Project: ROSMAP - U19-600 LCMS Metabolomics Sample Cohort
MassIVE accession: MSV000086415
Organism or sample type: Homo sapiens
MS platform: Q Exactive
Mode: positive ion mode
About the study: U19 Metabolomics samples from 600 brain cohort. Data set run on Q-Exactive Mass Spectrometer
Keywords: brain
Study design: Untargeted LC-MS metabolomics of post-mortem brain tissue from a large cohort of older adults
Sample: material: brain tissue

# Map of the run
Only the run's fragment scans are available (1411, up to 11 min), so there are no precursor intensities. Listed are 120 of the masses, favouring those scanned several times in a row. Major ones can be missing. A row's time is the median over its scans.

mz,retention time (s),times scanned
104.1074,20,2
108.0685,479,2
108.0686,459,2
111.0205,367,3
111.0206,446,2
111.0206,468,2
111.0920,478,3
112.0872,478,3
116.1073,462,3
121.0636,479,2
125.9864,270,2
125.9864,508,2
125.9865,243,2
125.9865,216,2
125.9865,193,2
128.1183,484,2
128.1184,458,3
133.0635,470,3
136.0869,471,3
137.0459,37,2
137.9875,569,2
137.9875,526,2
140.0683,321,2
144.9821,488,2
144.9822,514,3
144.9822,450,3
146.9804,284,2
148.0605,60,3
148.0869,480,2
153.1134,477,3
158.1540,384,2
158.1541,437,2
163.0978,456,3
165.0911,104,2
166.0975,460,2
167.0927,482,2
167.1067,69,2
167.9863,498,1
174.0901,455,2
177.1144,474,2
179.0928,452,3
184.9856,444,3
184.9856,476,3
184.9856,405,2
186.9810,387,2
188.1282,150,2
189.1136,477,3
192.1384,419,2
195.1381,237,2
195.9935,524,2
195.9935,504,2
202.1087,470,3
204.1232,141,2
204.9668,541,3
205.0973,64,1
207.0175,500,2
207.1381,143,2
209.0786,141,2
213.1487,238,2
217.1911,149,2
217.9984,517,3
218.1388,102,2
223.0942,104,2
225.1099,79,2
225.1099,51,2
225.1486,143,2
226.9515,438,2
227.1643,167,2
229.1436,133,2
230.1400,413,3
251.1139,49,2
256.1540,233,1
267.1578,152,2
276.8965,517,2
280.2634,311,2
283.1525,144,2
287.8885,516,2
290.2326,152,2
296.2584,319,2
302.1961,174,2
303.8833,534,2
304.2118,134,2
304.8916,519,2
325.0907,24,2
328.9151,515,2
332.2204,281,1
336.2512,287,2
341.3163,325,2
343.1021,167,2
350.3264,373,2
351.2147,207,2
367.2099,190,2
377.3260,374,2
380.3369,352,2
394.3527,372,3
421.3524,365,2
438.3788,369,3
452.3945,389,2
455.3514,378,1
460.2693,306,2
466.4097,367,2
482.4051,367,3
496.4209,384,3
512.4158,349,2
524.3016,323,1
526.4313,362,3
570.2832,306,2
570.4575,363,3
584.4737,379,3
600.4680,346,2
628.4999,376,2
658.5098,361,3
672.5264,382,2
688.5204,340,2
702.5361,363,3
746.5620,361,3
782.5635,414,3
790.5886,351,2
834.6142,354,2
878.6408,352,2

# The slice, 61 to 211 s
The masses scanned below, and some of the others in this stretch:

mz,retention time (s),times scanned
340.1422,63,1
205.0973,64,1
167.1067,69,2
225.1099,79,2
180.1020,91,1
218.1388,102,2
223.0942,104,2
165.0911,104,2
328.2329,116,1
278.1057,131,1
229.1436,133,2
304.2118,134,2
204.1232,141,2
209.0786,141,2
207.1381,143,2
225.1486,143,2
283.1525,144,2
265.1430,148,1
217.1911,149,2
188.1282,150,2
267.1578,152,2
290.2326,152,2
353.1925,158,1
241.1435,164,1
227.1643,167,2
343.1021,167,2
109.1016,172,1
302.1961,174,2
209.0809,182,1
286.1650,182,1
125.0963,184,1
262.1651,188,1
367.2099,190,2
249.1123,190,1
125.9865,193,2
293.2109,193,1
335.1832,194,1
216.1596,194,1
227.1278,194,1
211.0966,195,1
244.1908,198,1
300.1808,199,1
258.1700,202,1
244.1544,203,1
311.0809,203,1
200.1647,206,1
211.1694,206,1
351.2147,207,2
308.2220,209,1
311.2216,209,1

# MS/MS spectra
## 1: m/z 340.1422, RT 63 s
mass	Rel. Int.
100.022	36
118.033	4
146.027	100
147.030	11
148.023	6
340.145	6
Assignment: Ranked ion formulas (unconfirmed): C13H26NO7S+ 0.15. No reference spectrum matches.

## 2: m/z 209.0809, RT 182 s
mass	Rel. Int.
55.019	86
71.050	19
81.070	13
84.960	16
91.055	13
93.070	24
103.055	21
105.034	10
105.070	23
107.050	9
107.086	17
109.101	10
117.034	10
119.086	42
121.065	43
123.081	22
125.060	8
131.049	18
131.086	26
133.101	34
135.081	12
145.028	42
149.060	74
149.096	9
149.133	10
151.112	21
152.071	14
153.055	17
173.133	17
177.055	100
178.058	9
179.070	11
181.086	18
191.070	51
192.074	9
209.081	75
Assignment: [M+H]+ of C11H12O4: Sinapaldehyde, COc1cc(C=CC=O)cc(OC)c1O, or an isomer much like it. (p = 0.95).
Candidates for C11H12O4 [M+H]+, with the chance of each:
Sinapaldehyde, COc1cc(C=CC=O)cc(OC)c1O: 0.38
something else: 0.62
Peak assignments:
55.019 C3H3O+
71.050 C4H7O+
81.070 C6H9+
91.055 C7H7+
93.070 C7H9+
103.055 C8H7+
105.034 C7H5O+
105.070 C8H9+
107.050 C7H7O+
107.086 C8H11+
109.101 C8H13+ loss of C3O4
117.034 C8H5O+ loss of C3H8O3
119.086 C9H11+ loss of C2H2O4
121.065 C8H9O+ loss of C3H4O3
123.081 C8H11O+ loss of C3H2O3
125.060 C7H9O2+ loss of C4H4O2
131.049 C9H7O+ loss of C2H6O3
131.086 C10H11+ loss of CH2O4
135.081 C9H11O+ loss of C2H2O3
145.028 C9H5O2+
149.060 C9H9O2+ loss of C2H4O2
153.055 C8H9O3+ loss of C3H4O
177.055 C10H9O3+ loss of CH4O
179.070 C10H11O3+ loss of CH2O
181.086 C10H13O3+ loss of CO
191.070 C11H11O3+ loss of H2O
209.081 C11H13O4+ (precursor)

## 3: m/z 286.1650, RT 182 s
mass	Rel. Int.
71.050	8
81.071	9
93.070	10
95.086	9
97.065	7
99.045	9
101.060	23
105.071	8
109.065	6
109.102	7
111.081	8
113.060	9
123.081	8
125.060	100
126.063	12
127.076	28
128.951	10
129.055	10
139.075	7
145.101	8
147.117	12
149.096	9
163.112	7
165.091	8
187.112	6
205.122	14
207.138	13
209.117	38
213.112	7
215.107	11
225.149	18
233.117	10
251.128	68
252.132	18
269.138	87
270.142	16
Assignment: Composition C14H24NO5+; not identified further. (p = 1.00).
Peak assignments:
71.050 C4H7O+
81.071 C6H9+
93.070 C7H9+
95.086 C7H11+
97.065 C6H9O+
99.045 C5H7O2+
101.060 C5H9O2+
105.071 C8H9+
109.065 C7H9O+
109.102 C8H13+
111.081 C7H11O+
113.060 C6H9O2+
123.081 C8H11O+
125.060 C7H9O2+
127.076 C7H11O2+
129.055 C6H9O3+
139.075 C8H11O2+
145.101 C11H13+
147.117 C11H15+
149.096 C10H13O+
163.112 C11H15O+
165.091 C10H13O2+
187.112 C13H15O+
205.122 C13H17O2+
207.138 C13H19O2+ loss of CH5NO3
209.117 C12H17O3+ loss of C2H7NO2
213.112 C11H17O4+ loss of C3H7NO
215.107 C14H15O2+
225.149 C13H21O3+ loss of CH3NO2
233.117 C14H17O3+ loss of 2 H2O + NH3
251.128 C14H19O4+ loss of H2O + NH3
269.138 C14H21O5+ loss of NH3

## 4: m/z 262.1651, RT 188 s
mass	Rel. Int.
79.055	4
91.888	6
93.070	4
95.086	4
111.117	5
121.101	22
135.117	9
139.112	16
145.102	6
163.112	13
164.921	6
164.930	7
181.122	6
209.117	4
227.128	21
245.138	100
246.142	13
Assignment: Composition C12H24NO5+; not identified further. (p = 1.00).
Peak assignments:
79.055 C6H7+
93.070 C7H9+
95.086 C7H11+
111.117 C8H15+
121.101 C9H13+
135.117 C10H15+
139.112 C9H15O+
145.102 C11H13+
163.112 C11H15O+
181.122 C11H17O2+
209.117 C12H17O3+ loss of 2 H2O + NH3
227.128 C12H19O4+ loss of H2O + NH3
245.138 C12H21O5+ loss of NH3

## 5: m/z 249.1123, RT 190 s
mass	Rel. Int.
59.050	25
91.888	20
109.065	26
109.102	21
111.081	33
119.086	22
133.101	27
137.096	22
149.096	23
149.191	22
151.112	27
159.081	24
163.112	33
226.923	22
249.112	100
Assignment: Tentative composition C14H17O4+. (p = 0.83).
Candidates for C14H16O4 [M+H]+, with the chance of each:
CC1=CC2(C)C(OC1=O)C1OC(=O)C(C)=CC12C: 0.10
something else: 0.90
Peak assignments:
59.050 C3H7O+
109.065 C7H9O+
109.102 C8H13+
111.081 C7H11O+
119.086 C9H11+
133.101 C10H13+
137.096 C9H13O+
149.096 C10H13O+
151.112 C10H15O+ loss of C4H2O3
159.081 C11H11O+ loss of C3H6O3
163.112 C11H15O+ loss of C3H2O3
249.112 C14H17O4+ (precursor)

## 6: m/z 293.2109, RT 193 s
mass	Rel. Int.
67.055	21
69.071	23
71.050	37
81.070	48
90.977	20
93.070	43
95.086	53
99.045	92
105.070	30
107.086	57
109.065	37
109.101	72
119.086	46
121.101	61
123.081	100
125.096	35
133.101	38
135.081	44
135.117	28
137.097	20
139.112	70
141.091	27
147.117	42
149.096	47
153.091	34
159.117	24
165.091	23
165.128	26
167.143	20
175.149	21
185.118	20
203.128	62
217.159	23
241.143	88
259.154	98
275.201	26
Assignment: Composition C18H29O3+; not identified further. (p = 1.00).
Peak assignments:
67.055 C5H7+
69.071 C5H9+
71.050 C4H7O+
81.070 C6H9+
93.070 C7H9+
95.086 C7H11+
99.045 C5H7O2+
105.070 C8H9+
107.086 C8H11+
109.065 C7H9O+
109.101 C8H13+
119.086 C9H11+
121.101 C9H13+
123.081 C8H11O+
125.096 C8H13O+
133.101 C10H13+
135.081 C9H11O+
135.117 C10H15+
137.097 C9H13O+
139.112 C9H15O+
141.091 C8H13O2+
147.117 C11H15+
149.096 C10H13O+
153.091 C9H13O2+
159.117 C12H15+
165.091 C10H13O2+
165.128 C11H17O+
167.143 C11H19O+
175.149 C13H19+
185.118 C10H17O3+
217.159 C15H21O+ loss of C3H8O2
275.201 C18H27O2+ loss of H2O

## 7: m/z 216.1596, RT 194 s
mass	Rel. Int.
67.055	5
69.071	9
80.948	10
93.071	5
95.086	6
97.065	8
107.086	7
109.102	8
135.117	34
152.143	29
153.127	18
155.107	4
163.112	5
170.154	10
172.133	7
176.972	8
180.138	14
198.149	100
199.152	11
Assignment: C11H22NO3+; most likely C11H21NO3 as [M+H]+. No structure assigned. (p = 0.88).
Candidates for C11H21NO3 [M+H]+, with the chance of each:
11-amino-11-oxoundecanoic acid, NC(=O)CCCCCCCCCC(=O)O (in silico): 0.17
something else: 0.83
Peak assignments:
67.055 C5H7+
69.071 C5H9+
93.071 C7H9+
95.086 C7H11+
97.065 C6H9O+
107.086 C8H11+
109.102 C8H13+
135.117 C10H15+
152.143 C10H18N+ loss of CH2O2 + H2O
153.127 C10H17O+ loss of CH5NO2
155.107 C9H15O2+ loss of C2H7NO
163.112 C11H15O+ loss of 2 H2O + NH3
170.154 C10H20NO+ loss of CH2O2
172.133 C9H18NO2+ loss of C2H4O
180.138 C11H18NO+ loss of 2 H2O
198.149 C11H20NO2+ loss of H2O

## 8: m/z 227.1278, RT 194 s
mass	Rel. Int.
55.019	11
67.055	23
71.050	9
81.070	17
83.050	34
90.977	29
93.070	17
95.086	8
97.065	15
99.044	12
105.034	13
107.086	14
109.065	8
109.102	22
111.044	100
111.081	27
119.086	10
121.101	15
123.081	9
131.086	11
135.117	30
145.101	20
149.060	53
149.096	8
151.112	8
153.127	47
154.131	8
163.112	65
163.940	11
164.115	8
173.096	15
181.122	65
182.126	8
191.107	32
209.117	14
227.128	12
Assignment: C12H19O4+; most likely C12H18O4 as [M+H]+. No structure assigned. (p = 0.94).
Candidates for C12H18O4 [M+H]+, with the chance of each:
Senkyunolide N, CCCCC1OC(=O)C2=C1CCC(O)C2O: 0.14
something else: 0.86
Peak assignments:
55.019 C3H3O+
67.055 C5H7+
71.050 C4H7O+
81.070 C6H9+
83.050 C5H7O+
93.070 C7H9+
95.086 C7H11+
97.065 C6H9O+
99.044 C5H7O2+
105.034 C7H5O+
107.086 C8H11+
109.065 C7H9O+
109.102 C8H13+
111.044 C6H7O2+
111.081 C7H11O+
119.086 C9H11+
121.101 C9H13+
123.081 C8H11O+
131.086 C10H11+
135.117 C10H15+ loss of C2H4O4
145.101 C11H13+
149.060 C9H9O2+
149.096 C10H13O+ loss of C2H6O3
151.112 C10H15O+ loss of C2H4O3
153.127 C10H17O+ loss of C2H2O3
163.112 C11H15O+ loss of CH2O2 + H2O
173.096 C12H13O+ loss of 3 H2O
181.122 C11H17O2+ loss of CH2O2
191.107 C12H15O2+ loss of 2 H2O
209.117 C12H17O3+ loss of H2O
227.128 C12H19O4+ (precursor)

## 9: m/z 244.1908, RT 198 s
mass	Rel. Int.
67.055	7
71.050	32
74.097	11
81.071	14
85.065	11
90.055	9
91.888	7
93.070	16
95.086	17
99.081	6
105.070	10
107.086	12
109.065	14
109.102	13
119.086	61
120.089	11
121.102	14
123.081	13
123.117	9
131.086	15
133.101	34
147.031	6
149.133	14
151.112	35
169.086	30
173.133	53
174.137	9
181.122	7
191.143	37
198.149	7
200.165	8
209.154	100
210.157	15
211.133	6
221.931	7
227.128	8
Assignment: C13H26NO3+; most likely C13H22O3 as [M+NH4]+. No structure assigned. (p = 0.95).
Peak assignments:
67.055 C5H7+
71.050 C4H7O+
81.071 C6H9+
85.065 C5H9O+
93.070 C7H9+
95.086 C7H11+
99.081 C6H11O+
105.070 C8H9+
107.086 C8H11+
109.065 C7H9O+
109.102 C8H13+
119.086 C9H11+
121.102 C9H13+
123.081 C8H11O+
123.117 C9H15+
131.086 C10H11+
133.101 C10H13+
149.133 C11H17+
151.112 C10H15O+
173.133 C13H17+
181.122 C11H17O2+
191.143 C13H19O+ loss of 2 H2O + NH3
198.149 C11H20NO2+ loss of C2H6O
200.165 C11H22NO2+ loss of C2H4O
209.154 C13H21O2+ loss of H2O + NH3

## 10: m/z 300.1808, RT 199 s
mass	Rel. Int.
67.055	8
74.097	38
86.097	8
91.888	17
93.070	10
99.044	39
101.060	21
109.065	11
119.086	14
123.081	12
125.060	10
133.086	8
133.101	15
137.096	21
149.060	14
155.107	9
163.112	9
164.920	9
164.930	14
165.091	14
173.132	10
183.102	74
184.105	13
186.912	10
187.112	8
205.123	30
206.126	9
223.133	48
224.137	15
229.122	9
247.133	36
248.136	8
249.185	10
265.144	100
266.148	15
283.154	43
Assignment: Composition C15H26NO5+; not identified further. (p = 1.00).
Peak assignments:
67.055 C5H7+
93.070 C7H9+
99.044 C5H7O2+
101.060 C5H9O2+
109.065 C7H9O+
119.086 C9H11+
123.081 C8H11O+
125.060 C7H9O2+
133.086 C6H13O3+
133.101 C10H13+
137.096 C9H13O+
149.060 C9H9O2+
155.107 C9H15O2+
163.112 C11H15O+
165.091 C10H13O2+
173.132 C13H17+
183.102 C10H15O3+
187.112 C13H15O+
205.123 C13H17O2+
223.133 C13H19O3+ loss of C2H7NO2
247.133 C15H19O3+ loss of 2 H2O + NH3
265.144 C15H21O4+ loss of H2O + NH3
283.154 C15H23O5+ loss of NH3

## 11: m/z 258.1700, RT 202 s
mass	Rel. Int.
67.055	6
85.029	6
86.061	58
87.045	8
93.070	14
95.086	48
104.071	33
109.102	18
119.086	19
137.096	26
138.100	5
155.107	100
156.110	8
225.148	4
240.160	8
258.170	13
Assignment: C13H24NO4+; most likely C13H23NO4 as [M+H]+. No structure assigned. (p = 0.87).
Peak assignments:
67.055 C5H7+
85.029 C4H5O2+
86.061 C4H8NO+
87.045 C4H7O2+
93.070 C7H9+
95.086 C7H11+
104.071 C4H10NO2+
109.102 C8H13+
119.086 C9H11+
137.096 C9H13O+
155.107 C9H15O2+
240.160 C13H22NO3+ loss of H2O
258.170 C13H24NO4+ (precursor)

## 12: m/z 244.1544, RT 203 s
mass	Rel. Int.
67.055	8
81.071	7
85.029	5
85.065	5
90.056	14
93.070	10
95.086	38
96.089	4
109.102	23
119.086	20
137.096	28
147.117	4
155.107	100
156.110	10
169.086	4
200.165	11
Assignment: Composition C12H22NO4+; not identified further. (p = 1.00).
Peak assignments:
67.055 C5H7+
81.071 C6H9+
85.029 C4H5O2+
85.065 C5H9O+
90.056 C3H8NO2+
93.070 C7H9+
95.086 C7H11+
109.102 C8H13+
119.086 C9H11+
137.096 C9H13O+
147.117 C11H15+
155.107 C9H15O2+ loss of C3H7NO2
169.086 C9H13O3+ loss of C3H9NO
200.165 C11H22NO2+ loss of CO2

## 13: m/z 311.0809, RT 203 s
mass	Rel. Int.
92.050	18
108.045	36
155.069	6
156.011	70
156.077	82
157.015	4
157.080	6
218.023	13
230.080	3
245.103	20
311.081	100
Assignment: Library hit: Sulfadimethoxine; C12H14N4O4S; [M+H]+; c1(S(=O)(=O)Nc2cc(OC)nc(OC)n2)ccc(N)cc1. Could also be Sulfadoxine (COc1ncnc(NS(=O)(=O)c2ccc(N)cc2)c1OC). Belongs to Benzenoids / Benzene and substituted derivatives.
Peak assignments:
92.050 C6H6N+
108.045 C6H6NO+
156.011 C6H6NO2S+
156.077 C6H10N3O2+
218.023 C6H8N3O4S+ loss of C6H7N
245.103 C12H13N4O2+ loss of H2O2S
311.081 C12H15N4O4S+ (precursor)

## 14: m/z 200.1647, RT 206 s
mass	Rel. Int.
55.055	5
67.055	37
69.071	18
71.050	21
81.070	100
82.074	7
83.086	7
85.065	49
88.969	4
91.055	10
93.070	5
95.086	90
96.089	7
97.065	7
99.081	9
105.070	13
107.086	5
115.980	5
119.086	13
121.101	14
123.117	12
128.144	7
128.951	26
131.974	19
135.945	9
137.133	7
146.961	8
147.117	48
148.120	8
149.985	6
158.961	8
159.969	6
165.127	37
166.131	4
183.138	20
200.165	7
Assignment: Composition C11H22NO2+; not identified further. (p = 0.96).
Peak assignments:
55.055 C4H7+
67.055 C5H7+
69.071 C5H9+
71.050 C4H7O+
81.070 C6H9+
83.086 C6H11+
85.065 C5H9O+
91.055 C7H7+
93.070 C7H9+
95.086 C7H11+
97.065 C6H9O+
99.081 C6H11O+
105.070 C8H9+
107.086 C8H11+
119.086 C9H11+
121.101 C9H13+
123.117 C9H15+ loss of C2H7NO2
137.133 C10H17+ loss of CH5NO2
147.117 C11H15+ loss of 2 H2O + NH3
165.127 C11H17O+ loss of H2O + NH3
183.138 C11H19O2+ loss of NH3
200.165 C11H22NO2+ (precursor)

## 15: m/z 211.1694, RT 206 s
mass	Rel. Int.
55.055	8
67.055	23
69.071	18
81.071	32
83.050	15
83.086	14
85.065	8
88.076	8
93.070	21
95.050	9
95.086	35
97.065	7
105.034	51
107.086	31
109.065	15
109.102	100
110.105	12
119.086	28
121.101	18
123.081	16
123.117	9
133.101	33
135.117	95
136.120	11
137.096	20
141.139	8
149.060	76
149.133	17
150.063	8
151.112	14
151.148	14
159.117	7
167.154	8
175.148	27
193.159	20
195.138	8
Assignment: C13H23O2+; most likely C13H22O2 as [M+H]+. No structure assigned. (p = 0.97).
Peak assignments:
55.055 C4H7+
67.055 C5H7+
69.071 C5H9+
81.071 C6H9+
83.050 C5H7O+
83.086 C6H11+
85.065 C5H9O+
93.070 C7H9+
95.050 C6H7O+
95.086 C7H11+
97.065 C6H9O+
107.086 C8H11+
109.065 C7H9O+
109.102 C8H13+
121.101 C9H13+ loss of C4H10O2
123.081 C8H11O+ loss of C5H12O
123.117 C9H15+ loss of C4H8O2
133.101 C10H13+
135.117 C10H15+ loss of C3H8O2
137.096 C9H13O+ loss of C4H10O
149.133 C11H17+ loss of C2H6O2
151.112 C10H15O+ loss of C3H8O
151.148 C11H19+ loss of C2H4O2
159.117 C12H15+
175.148 C13H19+ loss of 2 H2O
193.159 C13H21O+ loss of H2O
195.138 C12H19O2+ loss of CH4

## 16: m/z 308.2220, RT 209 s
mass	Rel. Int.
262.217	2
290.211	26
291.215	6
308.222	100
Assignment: C18H30NO3+; most likely C18H29NO3 as [M+H]+. No structure assigned. (p = 0.99).
Candidates for C18H29NO3 [M+H]+, with the chance of each:
1-hydroxy-12-(5-hydroxy-6-methylpyridin-2-yl)dodecan-6-one, Cc1nc(CCCCCCC(=O)CCCCCO)ccc1O: 0.06
12-(4-hydroxyanilino)dodecanoic acid, O=C(O)CCCCCCCCCCCNc1ccc(O)cc1: 0.04
O=C(O)CC1(CN2CC3(CCCCC3)CC2=O)CCCCC1: 0.03
something else: 0.87
Peak assignments:
262.217 C17H28NO+ loss of CH2O2
290.211 C18H28NO2+ loss of H2O
308.222 C18H30NO3+ (precursor)

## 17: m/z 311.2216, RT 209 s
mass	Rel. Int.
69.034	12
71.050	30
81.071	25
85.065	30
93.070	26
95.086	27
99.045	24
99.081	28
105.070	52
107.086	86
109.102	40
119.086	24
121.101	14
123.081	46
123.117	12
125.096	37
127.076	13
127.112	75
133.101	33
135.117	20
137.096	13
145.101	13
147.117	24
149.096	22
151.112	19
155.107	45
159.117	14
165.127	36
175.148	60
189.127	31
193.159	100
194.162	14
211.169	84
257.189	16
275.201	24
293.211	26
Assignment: Composition C18H31O4+; not identified further. (p = 1.00).
Peak assignments:
69.034 C4H5O+
71.050 C4H7O+
81.071 C6H9+
85.065 C5H9O+
93.070 C7H9+
95.086 C7H11+
99.045 C5H7O2+
99.081 C6H11O+
105.070 C8H9+
107.086 C8H11+
109.102 C8H13+
119.086 C9H11+
121.101 C9H13+
123.081 C8H11O+
123.117 C9H15+
125.096 C8H13O+
127.076 C7H11O2+
127.112 C8H15O+
133.101 C10H13+
135.117 C10H15+
137.096 C9H13O+
145.101 C11H13+
147.117 C11H15+
149.096 C10H13O+
151.112 C10H15O+
155.107 C9H15O2+
159.117 C12H15+
165.127 C11H17O+
175.148 C13H19+
193.159 C13H21O+
211.169 C13H23O2+
275.201 C18H27O2+ loss of 2 H2O
293.211 C18H29O3+ loss of H2O

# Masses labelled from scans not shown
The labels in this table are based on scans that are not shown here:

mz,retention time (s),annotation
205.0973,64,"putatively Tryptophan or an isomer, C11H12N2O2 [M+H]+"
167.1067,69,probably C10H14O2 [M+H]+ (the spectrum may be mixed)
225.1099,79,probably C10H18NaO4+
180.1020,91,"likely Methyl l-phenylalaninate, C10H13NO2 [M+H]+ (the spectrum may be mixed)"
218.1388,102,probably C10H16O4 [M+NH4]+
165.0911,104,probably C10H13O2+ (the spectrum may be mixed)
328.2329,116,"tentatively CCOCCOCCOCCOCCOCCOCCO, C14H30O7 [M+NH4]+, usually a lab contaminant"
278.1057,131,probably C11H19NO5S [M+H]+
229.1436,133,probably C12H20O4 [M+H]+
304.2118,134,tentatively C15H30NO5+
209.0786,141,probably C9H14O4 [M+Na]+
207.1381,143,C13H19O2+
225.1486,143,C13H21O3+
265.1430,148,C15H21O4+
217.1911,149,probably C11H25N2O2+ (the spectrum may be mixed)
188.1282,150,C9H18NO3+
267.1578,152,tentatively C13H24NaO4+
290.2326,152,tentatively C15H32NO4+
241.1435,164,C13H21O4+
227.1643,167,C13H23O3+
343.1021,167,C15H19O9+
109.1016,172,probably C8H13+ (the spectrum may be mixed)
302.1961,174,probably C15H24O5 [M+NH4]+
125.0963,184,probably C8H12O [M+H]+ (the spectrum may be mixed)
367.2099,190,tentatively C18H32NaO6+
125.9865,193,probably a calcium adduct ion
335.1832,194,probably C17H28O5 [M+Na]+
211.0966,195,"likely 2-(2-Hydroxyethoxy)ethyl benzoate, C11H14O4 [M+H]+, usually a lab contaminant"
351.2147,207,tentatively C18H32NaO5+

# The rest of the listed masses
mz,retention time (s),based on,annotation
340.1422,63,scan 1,unknown
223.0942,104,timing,probably [M+Na]+ of the molecule that gives 218.1388 (C10H16O4)
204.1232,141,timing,probably [M+NH4]+ of the molecule that gives 209.0786 (C9H14O4)
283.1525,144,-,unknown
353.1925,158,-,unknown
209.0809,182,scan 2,"Sinapaldehyde or an isomer, C11H12O4 [M+H]+"
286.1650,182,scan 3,C14H24NO5+
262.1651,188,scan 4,C12H24NO5+
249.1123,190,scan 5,tentatively C14H17O4+
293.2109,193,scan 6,C18H29O3+
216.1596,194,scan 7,probably C11H21NO3 [M+H]+
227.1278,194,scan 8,probably C12H18O4 [M+H]+
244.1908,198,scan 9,probably C13H22O3 [M+NH4]+
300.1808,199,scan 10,C15H26NO5+
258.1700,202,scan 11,probably C13H23NO4 [M+H]+
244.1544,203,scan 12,C12H22NO4+
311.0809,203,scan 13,"putatively Sulfadimethoxine or an isomer, C12H14N4O4S [M+H]+, often an added standard"
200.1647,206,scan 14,C11H22NO2+
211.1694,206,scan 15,probably C13H22O2 [M+H]+
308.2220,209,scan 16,probably C18H29NO3 [M+H]+
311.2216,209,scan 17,C18H31O4+

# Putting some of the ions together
- At 102 s, 2 masses probably come from one molecule, C10H16O4: 218.1388 [M+NH4]+ and 223.0942 [M+Na]+.
- At 141 s, 2 masses probably come from one molecule, C9H14O4: 209.0786 [M+Na]+ and 204.1232 [M+NH4]+.